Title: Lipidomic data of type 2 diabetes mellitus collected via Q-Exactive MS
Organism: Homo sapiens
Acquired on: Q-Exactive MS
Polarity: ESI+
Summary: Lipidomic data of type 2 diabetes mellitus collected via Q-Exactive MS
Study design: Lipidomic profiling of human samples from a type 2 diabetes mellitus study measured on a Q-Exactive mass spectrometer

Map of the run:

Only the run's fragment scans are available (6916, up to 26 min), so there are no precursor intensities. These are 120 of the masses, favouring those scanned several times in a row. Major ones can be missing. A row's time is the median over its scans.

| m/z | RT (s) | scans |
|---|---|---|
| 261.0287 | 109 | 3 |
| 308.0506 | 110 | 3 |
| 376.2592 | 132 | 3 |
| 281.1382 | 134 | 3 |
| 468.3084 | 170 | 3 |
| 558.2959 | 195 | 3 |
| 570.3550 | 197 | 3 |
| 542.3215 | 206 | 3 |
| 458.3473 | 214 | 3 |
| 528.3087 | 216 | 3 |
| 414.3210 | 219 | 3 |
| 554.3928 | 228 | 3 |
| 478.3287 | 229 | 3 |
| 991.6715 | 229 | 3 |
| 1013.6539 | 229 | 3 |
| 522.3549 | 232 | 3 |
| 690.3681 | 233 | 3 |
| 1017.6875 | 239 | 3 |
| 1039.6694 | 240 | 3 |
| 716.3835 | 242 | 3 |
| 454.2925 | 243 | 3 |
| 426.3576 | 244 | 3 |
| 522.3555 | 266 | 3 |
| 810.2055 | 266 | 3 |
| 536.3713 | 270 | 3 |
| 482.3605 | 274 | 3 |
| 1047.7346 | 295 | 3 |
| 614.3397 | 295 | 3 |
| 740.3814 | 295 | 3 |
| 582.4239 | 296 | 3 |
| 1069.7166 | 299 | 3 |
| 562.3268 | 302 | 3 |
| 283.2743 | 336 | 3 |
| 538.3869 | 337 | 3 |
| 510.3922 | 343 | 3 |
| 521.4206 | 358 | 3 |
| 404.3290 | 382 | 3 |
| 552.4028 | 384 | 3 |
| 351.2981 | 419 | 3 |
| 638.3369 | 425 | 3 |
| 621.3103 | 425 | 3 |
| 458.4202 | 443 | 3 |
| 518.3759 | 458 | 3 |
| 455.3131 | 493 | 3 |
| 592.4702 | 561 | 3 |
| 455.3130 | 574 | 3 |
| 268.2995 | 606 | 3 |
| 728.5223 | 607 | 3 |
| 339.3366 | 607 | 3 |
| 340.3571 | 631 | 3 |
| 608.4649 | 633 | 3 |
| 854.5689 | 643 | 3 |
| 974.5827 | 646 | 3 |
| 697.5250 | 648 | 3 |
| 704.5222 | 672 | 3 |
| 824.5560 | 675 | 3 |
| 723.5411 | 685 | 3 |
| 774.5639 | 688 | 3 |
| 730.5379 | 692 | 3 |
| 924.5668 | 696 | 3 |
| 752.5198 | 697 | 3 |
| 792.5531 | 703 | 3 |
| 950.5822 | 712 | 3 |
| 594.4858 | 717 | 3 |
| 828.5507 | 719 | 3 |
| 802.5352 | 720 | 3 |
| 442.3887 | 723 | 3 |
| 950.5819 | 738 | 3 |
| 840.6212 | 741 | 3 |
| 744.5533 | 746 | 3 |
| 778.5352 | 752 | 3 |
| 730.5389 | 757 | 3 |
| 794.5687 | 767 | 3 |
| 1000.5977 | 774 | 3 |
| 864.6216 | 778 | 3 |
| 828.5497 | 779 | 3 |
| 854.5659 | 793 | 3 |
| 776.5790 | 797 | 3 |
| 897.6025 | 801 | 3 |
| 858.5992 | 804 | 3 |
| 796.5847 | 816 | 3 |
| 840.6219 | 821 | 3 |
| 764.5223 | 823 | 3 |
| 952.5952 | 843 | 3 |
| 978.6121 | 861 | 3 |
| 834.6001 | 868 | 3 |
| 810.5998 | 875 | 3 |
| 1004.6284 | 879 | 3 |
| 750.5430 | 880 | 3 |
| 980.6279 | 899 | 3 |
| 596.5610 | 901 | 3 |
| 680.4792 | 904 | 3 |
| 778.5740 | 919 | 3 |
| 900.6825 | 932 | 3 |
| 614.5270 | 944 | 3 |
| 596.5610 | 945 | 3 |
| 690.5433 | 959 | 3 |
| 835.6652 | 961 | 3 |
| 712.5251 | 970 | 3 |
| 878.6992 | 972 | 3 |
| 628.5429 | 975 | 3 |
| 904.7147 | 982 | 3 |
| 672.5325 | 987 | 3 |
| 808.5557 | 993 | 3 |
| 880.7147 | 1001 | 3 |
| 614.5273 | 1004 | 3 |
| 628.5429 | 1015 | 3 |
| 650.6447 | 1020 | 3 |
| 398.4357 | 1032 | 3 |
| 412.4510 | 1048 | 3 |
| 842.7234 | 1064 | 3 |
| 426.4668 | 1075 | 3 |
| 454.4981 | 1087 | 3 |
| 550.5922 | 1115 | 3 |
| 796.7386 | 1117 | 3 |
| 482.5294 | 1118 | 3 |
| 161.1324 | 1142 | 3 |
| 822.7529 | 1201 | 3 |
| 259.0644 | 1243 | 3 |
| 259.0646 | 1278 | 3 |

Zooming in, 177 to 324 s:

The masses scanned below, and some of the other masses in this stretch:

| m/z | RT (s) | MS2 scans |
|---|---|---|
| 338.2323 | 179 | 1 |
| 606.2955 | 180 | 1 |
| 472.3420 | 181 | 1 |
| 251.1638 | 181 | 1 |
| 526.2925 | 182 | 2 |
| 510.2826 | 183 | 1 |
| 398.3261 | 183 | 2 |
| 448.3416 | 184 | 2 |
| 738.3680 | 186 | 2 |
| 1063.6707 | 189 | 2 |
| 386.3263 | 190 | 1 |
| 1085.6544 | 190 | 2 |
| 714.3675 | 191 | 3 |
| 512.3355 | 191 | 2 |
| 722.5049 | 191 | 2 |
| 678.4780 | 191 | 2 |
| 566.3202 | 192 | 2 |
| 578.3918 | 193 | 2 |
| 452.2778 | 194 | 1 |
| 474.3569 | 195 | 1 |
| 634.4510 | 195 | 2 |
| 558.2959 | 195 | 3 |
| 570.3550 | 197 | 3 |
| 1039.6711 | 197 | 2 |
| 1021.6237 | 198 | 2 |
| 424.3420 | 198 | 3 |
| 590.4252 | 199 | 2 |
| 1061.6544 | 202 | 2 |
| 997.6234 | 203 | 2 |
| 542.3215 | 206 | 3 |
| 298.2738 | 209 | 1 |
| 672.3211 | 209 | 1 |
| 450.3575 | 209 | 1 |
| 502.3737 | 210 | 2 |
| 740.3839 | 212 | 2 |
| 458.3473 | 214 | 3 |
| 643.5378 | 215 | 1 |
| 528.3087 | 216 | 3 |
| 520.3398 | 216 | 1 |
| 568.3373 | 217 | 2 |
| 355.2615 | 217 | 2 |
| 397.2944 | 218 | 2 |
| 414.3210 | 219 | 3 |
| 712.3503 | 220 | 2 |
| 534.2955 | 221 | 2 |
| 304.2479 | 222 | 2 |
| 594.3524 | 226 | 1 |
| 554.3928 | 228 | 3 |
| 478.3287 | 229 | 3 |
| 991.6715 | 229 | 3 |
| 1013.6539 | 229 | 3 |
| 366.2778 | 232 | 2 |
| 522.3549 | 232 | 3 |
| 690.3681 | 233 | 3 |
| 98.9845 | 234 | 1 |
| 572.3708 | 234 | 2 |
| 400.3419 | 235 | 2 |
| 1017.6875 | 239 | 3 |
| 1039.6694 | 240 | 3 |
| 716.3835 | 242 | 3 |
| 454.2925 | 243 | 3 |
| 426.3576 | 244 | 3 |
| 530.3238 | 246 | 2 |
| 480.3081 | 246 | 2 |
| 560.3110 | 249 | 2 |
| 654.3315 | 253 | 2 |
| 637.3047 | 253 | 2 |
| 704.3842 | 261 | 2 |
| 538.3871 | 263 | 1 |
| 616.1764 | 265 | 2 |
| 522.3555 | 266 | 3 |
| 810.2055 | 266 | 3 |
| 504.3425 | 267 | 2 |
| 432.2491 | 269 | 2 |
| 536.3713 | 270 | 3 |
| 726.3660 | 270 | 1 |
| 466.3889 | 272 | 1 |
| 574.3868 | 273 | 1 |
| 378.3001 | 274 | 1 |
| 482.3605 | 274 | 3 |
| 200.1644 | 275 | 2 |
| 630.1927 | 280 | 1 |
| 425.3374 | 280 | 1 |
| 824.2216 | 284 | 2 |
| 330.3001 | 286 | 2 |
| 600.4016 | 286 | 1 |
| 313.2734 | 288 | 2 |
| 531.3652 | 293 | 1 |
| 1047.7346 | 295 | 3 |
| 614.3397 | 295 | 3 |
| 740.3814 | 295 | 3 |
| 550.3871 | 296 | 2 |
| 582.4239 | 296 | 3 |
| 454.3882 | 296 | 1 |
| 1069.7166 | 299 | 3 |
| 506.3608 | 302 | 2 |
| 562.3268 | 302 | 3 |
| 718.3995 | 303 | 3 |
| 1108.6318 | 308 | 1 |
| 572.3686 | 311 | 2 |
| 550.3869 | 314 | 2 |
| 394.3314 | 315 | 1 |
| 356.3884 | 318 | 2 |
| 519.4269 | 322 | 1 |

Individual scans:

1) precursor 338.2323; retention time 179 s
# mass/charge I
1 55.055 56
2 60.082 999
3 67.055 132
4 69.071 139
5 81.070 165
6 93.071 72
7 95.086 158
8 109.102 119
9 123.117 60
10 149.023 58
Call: Composition C19H32NO4+; not identified further. Estimated probability 0.97.
Assigned peaks: 149.023 = C8H5O3+ | 123.117 = C9H15+ | 109.102 = C8H13+ | 95.086 = C7H11+ | 93.071 = C7H9+ | 81.070 = C6H9+ | 69.071 = C5H9+ | 67.055 = C5H7+ | 55.055 = C4H7+

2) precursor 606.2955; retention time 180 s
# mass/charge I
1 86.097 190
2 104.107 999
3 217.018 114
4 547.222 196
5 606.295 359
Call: A weak lead: LPC 22:6, C30H50NO7P, [M+K]+. This ion alone may not settle the call. Estimated probability 0.66.
Assigned peaks: 606.295 = C30H50KNO7P+ (precursor) | 547.222 = C27H41KO7P+ (C3H9N lost) | 104.107 = C5H14NO+ | 86.097 = C5H12N+

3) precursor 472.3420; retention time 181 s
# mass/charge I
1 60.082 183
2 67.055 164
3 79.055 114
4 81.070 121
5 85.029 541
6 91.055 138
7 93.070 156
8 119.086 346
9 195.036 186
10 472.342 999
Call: Composition C29H46NO4+; not identified further. Estimated probability 1.00.
Assigned peaks: 472.342 = C29H46NO4+ (precursor) | 119.086 = C9H11+ | 93.070 = C7H9+ | 91.055 = C7H7+ | 85.029 = C4H5O2+ | 81.070 = C6H9+ | 79.055 = C6H7+ | 67.055 = C5H7+ | 60.082 = C3H10N+

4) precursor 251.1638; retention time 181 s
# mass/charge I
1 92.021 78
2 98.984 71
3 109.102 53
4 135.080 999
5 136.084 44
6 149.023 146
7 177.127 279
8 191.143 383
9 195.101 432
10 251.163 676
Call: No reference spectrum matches. No formula scored well. Mass differences fit C2H4O2 to 191.143. Small ions: 135.080 C9H11O+, 109.102 C8H13+.

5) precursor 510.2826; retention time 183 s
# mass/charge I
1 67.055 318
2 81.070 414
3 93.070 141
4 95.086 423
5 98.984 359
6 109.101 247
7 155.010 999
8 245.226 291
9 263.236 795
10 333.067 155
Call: Best ion formula, uncertain: C23H45NO9P+. Estimated probability 0.53.
Assigned peaks: 155.010 = C3H8O5P+ | 109.101 = C8H13+ | 98.984 = H4O4P+ | 95.086 = C7H11+ | 93.070 = C7H9+ | 81.070 = C6H9+ | 67.055 = C5H7+

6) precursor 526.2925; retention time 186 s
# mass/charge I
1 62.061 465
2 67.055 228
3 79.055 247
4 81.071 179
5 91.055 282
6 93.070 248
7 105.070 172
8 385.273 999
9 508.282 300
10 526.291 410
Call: Lipid: LPE 22:6 (C27H44NO7P, [M+H]+).
Assigned peaks: 526.291 = C27H45NO7P+ (precursor) | 105.070 = C8H9+ | 93.070 = C7H9+ | 91.055 = C7H7+ | 81.071 = C6H9+ | 79.055 = C6H7+ | 67.055 = C5H7+ | 62.061 = C2H8NO+

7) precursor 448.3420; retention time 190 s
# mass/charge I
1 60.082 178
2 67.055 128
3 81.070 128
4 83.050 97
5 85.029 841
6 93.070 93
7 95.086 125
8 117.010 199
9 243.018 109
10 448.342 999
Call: Composition C27H46NO4+; not identified further. Estimated probability 0.92. Class: Fatty Acyls.
Assigned peaks: 448.342 = C27H46NO4+ (precursor) | 95.086 = C7H11+ | 93.070 = C7H9+ | 85.029 = C4H5O2+ | 83.050 = C5H7O+ | 81.070 = C6H9+ | 67.055 = C5H7+ | 60.082 = C3H10N+

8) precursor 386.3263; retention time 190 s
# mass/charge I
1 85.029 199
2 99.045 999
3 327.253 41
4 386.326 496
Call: Composition C22H44NO4+; not identified further. Estimated probability 0.99. Class: Fatty Acyls.
Assigned peaks: 386.326 = C22H44NO4+ (precursor) | 99.045 = C5H7O2+ | 85.029 = C4H5O2+

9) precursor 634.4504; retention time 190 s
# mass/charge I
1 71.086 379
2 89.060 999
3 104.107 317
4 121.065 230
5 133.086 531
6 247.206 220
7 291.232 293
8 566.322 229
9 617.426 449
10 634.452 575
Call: Composition C33H64NO10+; not identified further. Estimated probability 1.00.
Assigned peaks: 634.452 = C33H64NO10+ (precursor) | 291.232 = C19H31O2+ | 247.206 = C17H27O+ | 133.086 = C6H13O3+ | 121.065 = C8H9O+ | 89.060 = C4H9O2+ | 71.086 = C5H11+

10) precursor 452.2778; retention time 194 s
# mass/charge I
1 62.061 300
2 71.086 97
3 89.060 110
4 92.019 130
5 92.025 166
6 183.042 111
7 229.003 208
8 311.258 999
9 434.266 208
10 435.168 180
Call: lysophosphatidylethanolamine; LPE 16:1; C21H42NO7P; [M+H]+. The chain is known only by its carbons and double bonds.
Assigned peaks: 311.258 = C19H35O3+ (C2H8NO4P lost) | 183.042 = C5H12O5P+ | 89.060 = C4H9O2+ | 71.086 = C5H11+ | 62.061 = C2H8NO+

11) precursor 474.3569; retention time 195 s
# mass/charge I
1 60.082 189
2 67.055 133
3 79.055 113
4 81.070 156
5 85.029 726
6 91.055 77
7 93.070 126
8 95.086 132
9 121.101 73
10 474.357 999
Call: Composition C29H48NO4+; not identified further. Estimated probability 1.00. Class: Fatty Acyls.
Assigned peaks: 474.357 = C29H48NO4+ (precursor) | 121.101 = C9H13+ | 95.086 = C7H11+ | 93.070 = C7H9+ | 91.055 = C7H7+ | 85.029 = C4H5O2+ | 81.070 = C6H9+ | 79.055 = C6H7+ | 67.055 = C5H7+ | 60.082 = C3H10N+

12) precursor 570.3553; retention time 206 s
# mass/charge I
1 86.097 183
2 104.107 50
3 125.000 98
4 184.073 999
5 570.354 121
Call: Composition C30H53NO7P+; not identified further. Estimated probability 1.00.
Assigned peaks: 570.354 = C30H53NO7P+ (precursor) | 184.073 = C5H15NO4P+ | 125.000 = C2H6O4P+ | 104.107 = C5H14NO+ | 86.097 = C5H12N+

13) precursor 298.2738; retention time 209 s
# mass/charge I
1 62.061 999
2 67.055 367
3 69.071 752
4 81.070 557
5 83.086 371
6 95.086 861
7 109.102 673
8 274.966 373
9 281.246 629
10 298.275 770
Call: NAE 16:1, C18H35NO2, [M+H]+; N-acylethanolamine by its class-specific fragments. Double-bond position and branching are not determined.
Assigned peaks: 298.275 = C18H36NO2+ (precursor) | 109.102 = C8H13+ (C10H23NO2 lost) | 95.086 = C7H11+ | 83.086 = C6H11+ | 81.070 = C6H9+ | 69.071 = C5H9+ | 67.055 = C5H7+ | 62.061 = C2H8NO+

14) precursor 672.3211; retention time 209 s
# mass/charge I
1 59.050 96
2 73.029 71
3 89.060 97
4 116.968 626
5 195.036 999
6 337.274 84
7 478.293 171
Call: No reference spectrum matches. No formula scored well. Small ions: 89.060 C4H9O2+, 73.029 C3H5O2+.

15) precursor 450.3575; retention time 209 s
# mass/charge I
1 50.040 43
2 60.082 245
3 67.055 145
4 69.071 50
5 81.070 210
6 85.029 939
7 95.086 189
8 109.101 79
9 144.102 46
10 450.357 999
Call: Fragments are those of a acylcarnitine. Mass fits CAR 20:3, C27H47NO4, as [M+H]+. Double-bond position and branching are not determined.
Assigned peaks: 450.357 = C27H48NO4+ (precursor) | 144.102 = C7H14NO2+ | 109.101 = C8H13+ | 95.086 = C7H11+ | 85.029 = C4H5O2+ | 81.070 = C6H9+ | 69.071 = C5H9+ | 67.055 = C5H7+ | 60.082 = C3H10N+

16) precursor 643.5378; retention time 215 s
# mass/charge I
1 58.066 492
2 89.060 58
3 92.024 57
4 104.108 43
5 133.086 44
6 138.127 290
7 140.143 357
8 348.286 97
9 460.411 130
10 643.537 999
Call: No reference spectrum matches. No formula scored well. Small ions: 133.086 C6H13O3+, 104.108 C5H14NO+, 92.024 C4H2N3+, 89.060 C4H9O2+.

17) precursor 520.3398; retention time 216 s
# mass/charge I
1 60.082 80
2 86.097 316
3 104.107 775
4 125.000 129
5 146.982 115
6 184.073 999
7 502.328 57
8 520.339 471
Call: Likely formula C26H50NO7P ([M+H]+, ion C26H51NO7P+). Estimated probability 0.96. Class: Glycerophospholipids.
Assigned peaks: 520.339 = C26H51NO7P+ (precursor) | 184.073 = C5H15NO4P+ | 125.000 = C2H6O4P+ | 104.107 = C5H14NO+ | 86.097 = C5H12N+ | 60.082 = C3H10N+

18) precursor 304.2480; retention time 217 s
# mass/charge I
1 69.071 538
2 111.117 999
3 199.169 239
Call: Composition C16H34NO4+; not identified further. Estimated probability 1.00. Class: Carboxylic acids and derivatives.
Assigned peaks: 199.169 = C12H23O2+ (C4H11NO2 lost) | 111.117 = C8H15+ (C8H19NO4 lost) | 69.071 = C5H9+

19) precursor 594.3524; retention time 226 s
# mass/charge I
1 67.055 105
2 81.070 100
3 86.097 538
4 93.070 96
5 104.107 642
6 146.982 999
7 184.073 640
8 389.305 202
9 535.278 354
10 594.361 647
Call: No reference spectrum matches. No formula scored well. Small ions: 104.107 C5H14NO+, 93.070 C7H9+, 86.097 C5H12N+, 81.070 C6H9+, 67.055 C5H7+. Commonly read as 104.107 (choline), though other structures fit.

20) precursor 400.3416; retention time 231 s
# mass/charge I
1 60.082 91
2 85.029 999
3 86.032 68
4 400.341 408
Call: Composition C23H46NO4+; not identified further. Estimated probability 1.00. Class: Fatty Acyls.
Assigned peaks: 400.341 = C23H46NO4+ (precursor) | 85.029 = C4H5O2+ | 60.082 = C3H10N+

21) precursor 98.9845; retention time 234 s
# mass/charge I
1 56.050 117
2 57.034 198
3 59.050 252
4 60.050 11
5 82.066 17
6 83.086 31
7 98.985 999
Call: Composition H4O4P+; not identified further. May be an in-source fragment.

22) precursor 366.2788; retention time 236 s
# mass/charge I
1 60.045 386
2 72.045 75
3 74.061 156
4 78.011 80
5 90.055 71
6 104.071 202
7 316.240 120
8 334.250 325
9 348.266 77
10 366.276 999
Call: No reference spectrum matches. No formula scored well. Small ions: 104.071 C4H10NO2+, 90.055 C3H8NO2+, 74.061 C3H8NO+, 72.045 C3H6NO+.

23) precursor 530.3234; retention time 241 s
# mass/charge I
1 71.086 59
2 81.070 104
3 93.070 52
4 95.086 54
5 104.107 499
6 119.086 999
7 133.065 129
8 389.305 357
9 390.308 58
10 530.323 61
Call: Fragments are those of a lysophosphatidylethanolamine. Mass fits LPE 22:4, C27H48NO7P, as [M+H]+.
Assigned peaks: 530.323 = C27H49NO7P+ (precursor) | 389.305 = C25H41O3+ (C2H8NO4P lost) | 133.065 = C9H9O+ | 119.086 = C9H11+ | 95.086 = C7H11+ | 93.070 = C7H9+ | 81.070 = C6H9+ | 71.086 = C5H11+

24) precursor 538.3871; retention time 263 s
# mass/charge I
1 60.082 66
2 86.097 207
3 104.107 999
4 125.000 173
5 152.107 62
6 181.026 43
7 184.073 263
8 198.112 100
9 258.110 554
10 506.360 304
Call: Composition C27H57NO7P+; not identified further. Estimated probability 0.99.
Assigned peaks: 198.112 = C10H16NO3+ | 184.073 = C5H15NO4P+ | 181.026 = C5H10O5P+ | 152.107 = C9H14NO+ | 125.000 = C2H6O4P+ | 104.107 = C5H14NO+ | 86.097 = C5H12N+ | 60.082 = C3H10N+

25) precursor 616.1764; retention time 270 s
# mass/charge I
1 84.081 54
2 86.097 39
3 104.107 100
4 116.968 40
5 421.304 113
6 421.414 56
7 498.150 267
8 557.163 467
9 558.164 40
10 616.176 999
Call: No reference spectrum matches. No formula scored well. Small ions: 104.107 C5H14NO+, 86.097 C5H12N+, 84.081 C5H10N+. Commonly read as 104.107 (choline), though other structures fit.

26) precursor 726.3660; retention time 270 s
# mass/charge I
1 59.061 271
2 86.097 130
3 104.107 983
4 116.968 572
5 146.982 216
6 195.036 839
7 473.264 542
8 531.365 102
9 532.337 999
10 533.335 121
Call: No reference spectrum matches. No formula scored well. Small ions: 104.107 C5H14NO+, 86.097 C5H12N+. Commonly read as 104.107 (choline), though other structures fit.

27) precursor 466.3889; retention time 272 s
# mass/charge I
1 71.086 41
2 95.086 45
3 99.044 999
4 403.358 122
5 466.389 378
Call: Best ion formula, uncertain: C28H52NO4+. Estimated probability 0.82.
Assigned peaks: 466.389 = C28H52NO4+ (precursor) | 403.358 = C27H47O2+ (CH5NO2 lost) | 99.044 = C5H7O2+ | 95.086 = C7H11+ | 71.086 = C5H11+

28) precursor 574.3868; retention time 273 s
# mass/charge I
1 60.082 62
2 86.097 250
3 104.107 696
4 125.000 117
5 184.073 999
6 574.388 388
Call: [M+H]+ of LPC 22:3, C30H56NO7P (rule-based lipid annotation). Double-bond position and branching are not determined.
Assigned peaks: 574.388 = C30H57NO7P+ (precursor) | 184.073 = C5H15NO4P+ | 125.000 = C2H6O4P+ | 104.107 = C5H14NO+ | 86.097 = C5H12N+ | 60.082 = C3H10N+

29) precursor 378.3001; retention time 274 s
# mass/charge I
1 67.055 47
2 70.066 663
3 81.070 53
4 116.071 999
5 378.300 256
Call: Composition C23H40NO3+; not identified further. Estimated probability 1.00. Class: Carboxylic acids and derivatives.
Assigned peaks: 378.300 = C23H40NO3+ (precursor) | 116.071 = C5H10NO2+ | 81.070 = C6H9+ | 70.066 = C4H8N+ | 67.055 = C5H7+

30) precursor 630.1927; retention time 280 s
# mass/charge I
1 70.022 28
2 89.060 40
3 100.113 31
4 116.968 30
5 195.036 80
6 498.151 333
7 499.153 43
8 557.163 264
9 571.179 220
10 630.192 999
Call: Level 4: C31H29FN7O5S+.
Assigned peaks: 630.192 = C31H29FN7O5S+ (precursor) | 571.179 = C29H27N6O5S+ (C2H2FN lost) | 557.163 = C28H25N6O5S+ (C3H4FN lost) | 100.113 = C6H14N+

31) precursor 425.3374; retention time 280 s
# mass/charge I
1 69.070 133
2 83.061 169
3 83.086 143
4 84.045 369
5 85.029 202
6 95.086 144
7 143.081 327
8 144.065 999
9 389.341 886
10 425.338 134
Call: Likely formula C24H44N2O4 ([M+H]+, ion C24H45N2O4+). Estimated probability 0.93. Class: Carboxylic acids and derivatives.
Assigned peaks: 425.338 = C24H45N2O4+ (precursor) | 144.065 = C6H10NO3+ | 143.081 = C6H11N2O2+ | 95.086 = C7H11+ | 85.029 = C4H5O2+ | 84.045 = C4H6NO+ | 83.086 = C6H11+ | 83.061 = C4H7N2+ | 69.070 = C5H9+
Possible structures for C24H44N2O4 [M+H]+ (probability): CCCCCCCCCCCCCCCC=CC(=O)NC(CCC(N)=O)C(=O)OC (in silico) 0.16 | not listed 0.84

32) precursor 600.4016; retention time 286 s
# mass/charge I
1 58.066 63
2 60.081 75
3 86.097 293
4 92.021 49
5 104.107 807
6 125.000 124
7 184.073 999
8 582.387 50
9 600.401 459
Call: Lipid: LPC 24:4 (C32H58NO7P, [M+H]+). Double-bond position and branching are not determined.
Assigned peaks: 600.401 = C32H59NO7P+ (precursor) | 184.073 = C5H15NO4P+ | 125.000 = C2H6O4P+ | 104.107 = C5H14NO+ | 86.097 = C5H12N+ | 60.081 = C3H10N+ | 58.066 = C3H8N+

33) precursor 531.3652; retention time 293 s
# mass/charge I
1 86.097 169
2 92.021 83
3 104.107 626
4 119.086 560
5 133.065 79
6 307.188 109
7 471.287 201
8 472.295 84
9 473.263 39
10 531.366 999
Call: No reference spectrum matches. No formula scored well. Small ions: 119.086 C9H11+, 104.107 C5H14NO+. Commonly read as 104.107 (choline), though other structures fit.

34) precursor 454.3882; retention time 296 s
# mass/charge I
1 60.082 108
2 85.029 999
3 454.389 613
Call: Composition C27H52NO4+; not identified further. Estimated probability 1.00. Class: Fatty Acyls.
Assigned peaks: 454.389 = C27H52NO4+ (precursor) | 85.029 = C4H5O2+ | 60.082 = C3H10N+

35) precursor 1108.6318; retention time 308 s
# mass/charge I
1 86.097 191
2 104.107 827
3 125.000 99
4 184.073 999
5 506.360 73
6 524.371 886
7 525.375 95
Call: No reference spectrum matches. No formula scored well. Small ions: 104.107 C5H14NO+, 86.097 C5H12N+. Commonly read as 104.107 (choline), though other structures fit.

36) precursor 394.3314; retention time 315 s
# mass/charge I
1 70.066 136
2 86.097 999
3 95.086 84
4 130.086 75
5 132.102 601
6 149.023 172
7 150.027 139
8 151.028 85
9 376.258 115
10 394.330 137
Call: A weak lead: FA 18:2 amide of leucine, C24H43NO3, [M+H]+. This scan alone may not settle the call. Estimated probability 0.62.
Assigned peaks: 394.330 = C24H44NO3+ (precursor) | 132.102 = C6H14NO2+ | 130.086 = C6H12NO2+ | 95.086 = C7H11+ | 86.097 = C5H12N+ | 70.066 = C4H8N+

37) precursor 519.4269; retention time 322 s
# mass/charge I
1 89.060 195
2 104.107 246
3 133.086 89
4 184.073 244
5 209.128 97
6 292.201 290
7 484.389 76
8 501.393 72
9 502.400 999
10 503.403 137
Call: Best ion formula, uncertain: C30H55N4O3+.

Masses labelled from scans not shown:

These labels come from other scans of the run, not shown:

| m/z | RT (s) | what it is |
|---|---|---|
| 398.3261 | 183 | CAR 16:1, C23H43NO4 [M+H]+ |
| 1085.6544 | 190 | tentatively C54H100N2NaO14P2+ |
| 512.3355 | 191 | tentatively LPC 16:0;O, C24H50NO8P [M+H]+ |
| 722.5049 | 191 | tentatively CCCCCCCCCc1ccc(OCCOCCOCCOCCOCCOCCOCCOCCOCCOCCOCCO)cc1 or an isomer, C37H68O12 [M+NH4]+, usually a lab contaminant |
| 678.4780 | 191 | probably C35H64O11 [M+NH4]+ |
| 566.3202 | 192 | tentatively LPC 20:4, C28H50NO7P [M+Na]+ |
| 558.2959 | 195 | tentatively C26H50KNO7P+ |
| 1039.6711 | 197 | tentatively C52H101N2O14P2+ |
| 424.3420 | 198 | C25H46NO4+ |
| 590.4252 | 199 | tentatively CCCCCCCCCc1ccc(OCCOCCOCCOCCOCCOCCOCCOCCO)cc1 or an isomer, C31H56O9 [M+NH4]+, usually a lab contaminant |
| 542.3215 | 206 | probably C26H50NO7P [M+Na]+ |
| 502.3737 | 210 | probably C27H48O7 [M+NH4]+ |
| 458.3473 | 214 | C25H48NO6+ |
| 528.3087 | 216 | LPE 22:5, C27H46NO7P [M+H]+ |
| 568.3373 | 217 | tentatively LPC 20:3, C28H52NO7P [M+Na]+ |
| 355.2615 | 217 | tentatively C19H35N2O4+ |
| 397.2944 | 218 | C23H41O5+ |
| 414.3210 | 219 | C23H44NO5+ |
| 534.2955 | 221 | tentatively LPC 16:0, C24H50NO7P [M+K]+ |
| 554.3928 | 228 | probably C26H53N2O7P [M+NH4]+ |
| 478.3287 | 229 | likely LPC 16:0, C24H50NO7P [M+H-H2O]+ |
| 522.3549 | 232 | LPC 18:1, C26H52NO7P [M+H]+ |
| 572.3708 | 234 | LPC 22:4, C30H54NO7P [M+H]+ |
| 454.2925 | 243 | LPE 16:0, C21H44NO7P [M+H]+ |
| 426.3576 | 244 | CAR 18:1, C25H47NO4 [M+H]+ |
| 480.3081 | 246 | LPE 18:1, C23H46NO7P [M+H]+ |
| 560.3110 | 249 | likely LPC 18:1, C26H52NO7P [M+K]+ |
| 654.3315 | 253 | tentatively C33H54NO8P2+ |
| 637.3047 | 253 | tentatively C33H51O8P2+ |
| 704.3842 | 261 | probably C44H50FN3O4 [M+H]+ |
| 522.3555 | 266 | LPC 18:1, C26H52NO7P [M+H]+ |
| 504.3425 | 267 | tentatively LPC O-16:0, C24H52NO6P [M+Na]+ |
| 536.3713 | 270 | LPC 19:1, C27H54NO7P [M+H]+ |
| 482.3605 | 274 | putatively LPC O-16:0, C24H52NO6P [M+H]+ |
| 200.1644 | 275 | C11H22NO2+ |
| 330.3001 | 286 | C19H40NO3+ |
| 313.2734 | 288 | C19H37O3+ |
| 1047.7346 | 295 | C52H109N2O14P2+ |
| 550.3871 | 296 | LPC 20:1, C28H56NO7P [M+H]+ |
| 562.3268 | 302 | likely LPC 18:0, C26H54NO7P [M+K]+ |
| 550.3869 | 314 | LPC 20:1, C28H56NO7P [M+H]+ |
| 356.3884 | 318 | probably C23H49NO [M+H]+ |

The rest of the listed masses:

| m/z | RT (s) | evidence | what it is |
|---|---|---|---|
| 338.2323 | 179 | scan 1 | C19H32NO4+ |
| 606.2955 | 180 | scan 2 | tentatively LPC 22:6, C30H50NO7P [M+K]+ |
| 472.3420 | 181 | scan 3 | C29H46NO4+ |
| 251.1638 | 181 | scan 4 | no label |
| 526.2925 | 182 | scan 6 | LPE 22:6, C27H44NO7P [M+H]+ |
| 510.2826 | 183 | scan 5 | tentatively C23H45NO9P+ |
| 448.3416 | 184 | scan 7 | C27H46NO4+ |
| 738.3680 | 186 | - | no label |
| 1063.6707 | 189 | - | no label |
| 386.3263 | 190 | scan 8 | C22H44NO4+ |
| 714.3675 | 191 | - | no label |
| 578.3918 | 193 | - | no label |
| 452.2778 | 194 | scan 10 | LPE 16:1, C21H42NO7P [M+H]+ |
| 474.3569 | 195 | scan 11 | C29H48NO4+ |
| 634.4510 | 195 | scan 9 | C33H64NO10+ |
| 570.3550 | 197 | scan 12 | C30H53NO7P+ |
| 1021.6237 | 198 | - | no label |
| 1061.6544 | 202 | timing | probably [2M+Na]+ of the molecule that gives 542.3215 (C26H50NO7P) |
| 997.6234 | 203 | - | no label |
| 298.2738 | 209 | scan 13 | NAE 16:1, C18H35NO2 [M+H]+ |
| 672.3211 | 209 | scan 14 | no label |
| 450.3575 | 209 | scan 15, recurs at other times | CAR 20:3, C27H47NO4 [M+H]+ (perhaps background, or a peak's tail) |
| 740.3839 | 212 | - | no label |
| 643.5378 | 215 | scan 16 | no label |
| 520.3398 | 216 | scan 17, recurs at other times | probably C26H50NO7P [M+H]+ (perhaps background, or a peak's tail) |
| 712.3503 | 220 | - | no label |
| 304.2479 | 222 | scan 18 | C16H34NO4+ |
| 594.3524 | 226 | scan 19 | no label |
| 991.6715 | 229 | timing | probably [2M+H]+ of the molecule that gives 478.3287 (likely LPC 16:0) |
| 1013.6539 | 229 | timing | probably [2M+Na]+ of the molecule that gives 478.3287 (likely LPC 16:0) |
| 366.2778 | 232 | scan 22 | no label |
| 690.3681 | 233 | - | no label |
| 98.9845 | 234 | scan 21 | probably H4O4P+ |
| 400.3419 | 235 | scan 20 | C23H46NO4+ |
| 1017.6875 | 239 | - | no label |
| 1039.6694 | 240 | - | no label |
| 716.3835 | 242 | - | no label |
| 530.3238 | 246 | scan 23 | LPE 22:4, C27H48NO7P [M+H]+ |
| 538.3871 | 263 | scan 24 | C27H57NO7P+ |
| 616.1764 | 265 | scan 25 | no label |
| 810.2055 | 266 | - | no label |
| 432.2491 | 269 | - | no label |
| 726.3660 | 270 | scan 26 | no label |
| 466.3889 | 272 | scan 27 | tentatively C28H52NO4+ |
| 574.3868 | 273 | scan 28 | LPC 22:3, C30H56NO7P [M+H]+ |
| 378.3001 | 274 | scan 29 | C23H40NO3+ |
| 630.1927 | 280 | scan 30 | C31H29FN7O5S+ |
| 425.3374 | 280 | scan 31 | probably C24H44N2O4 [M+H]+ |
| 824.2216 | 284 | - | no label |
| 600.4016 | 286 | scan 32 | LPC 24:4, C32H58NO7P [M+H]+ |
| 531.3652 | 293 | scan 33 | no label |
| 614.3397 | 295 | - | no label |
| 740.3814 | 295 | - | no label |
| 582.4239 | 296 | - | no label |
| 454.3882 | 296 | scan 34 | C27H52NO4+ |
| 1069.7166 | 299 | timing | probably [2M+Na]+ of the molecule that gives 562.3268 (likely LPC 18:0) |
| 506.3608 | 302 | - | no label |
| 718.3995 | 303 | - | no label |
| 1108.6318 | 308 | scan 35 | no label |
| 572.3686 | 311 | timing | probably [M+Na]+ of the molecule that gives 550.3869 (LPC 20:1) |
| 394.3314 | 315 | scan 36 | tentatively FA 18:2 amide of leucine, C24H43NO3 [M+H]+ |
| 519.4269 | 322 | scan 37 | tentatively C30H55N4O3+ |

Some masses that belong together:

- At 206 s, 2 masses probably come from one molecule, C26H50NO7P: 542.3215 [M+Na]+ and 1061.6544 [2M+Na]+.
- At 229 s, 3 masses probably come from one molecule, likely LPC 16:0 (C24H50NO7P): 478.3287 [M+H-H2O]+, 991.6715 [2M+H]+ and 1013.6539 [2M+Na]+.
- At 302 s, 2 masses probably come from one molecule, likely LPC 18:0 (C26H54NO7P): 562.3268 [M+K]+ and 1069.7166 [2M+Na]+.
- At 314 s, 2 masses probably come from one molecule, LPC 20:1 (C28H56NO7P): 550.3869 [M+H]+ and 572.3686 [M+Na]+.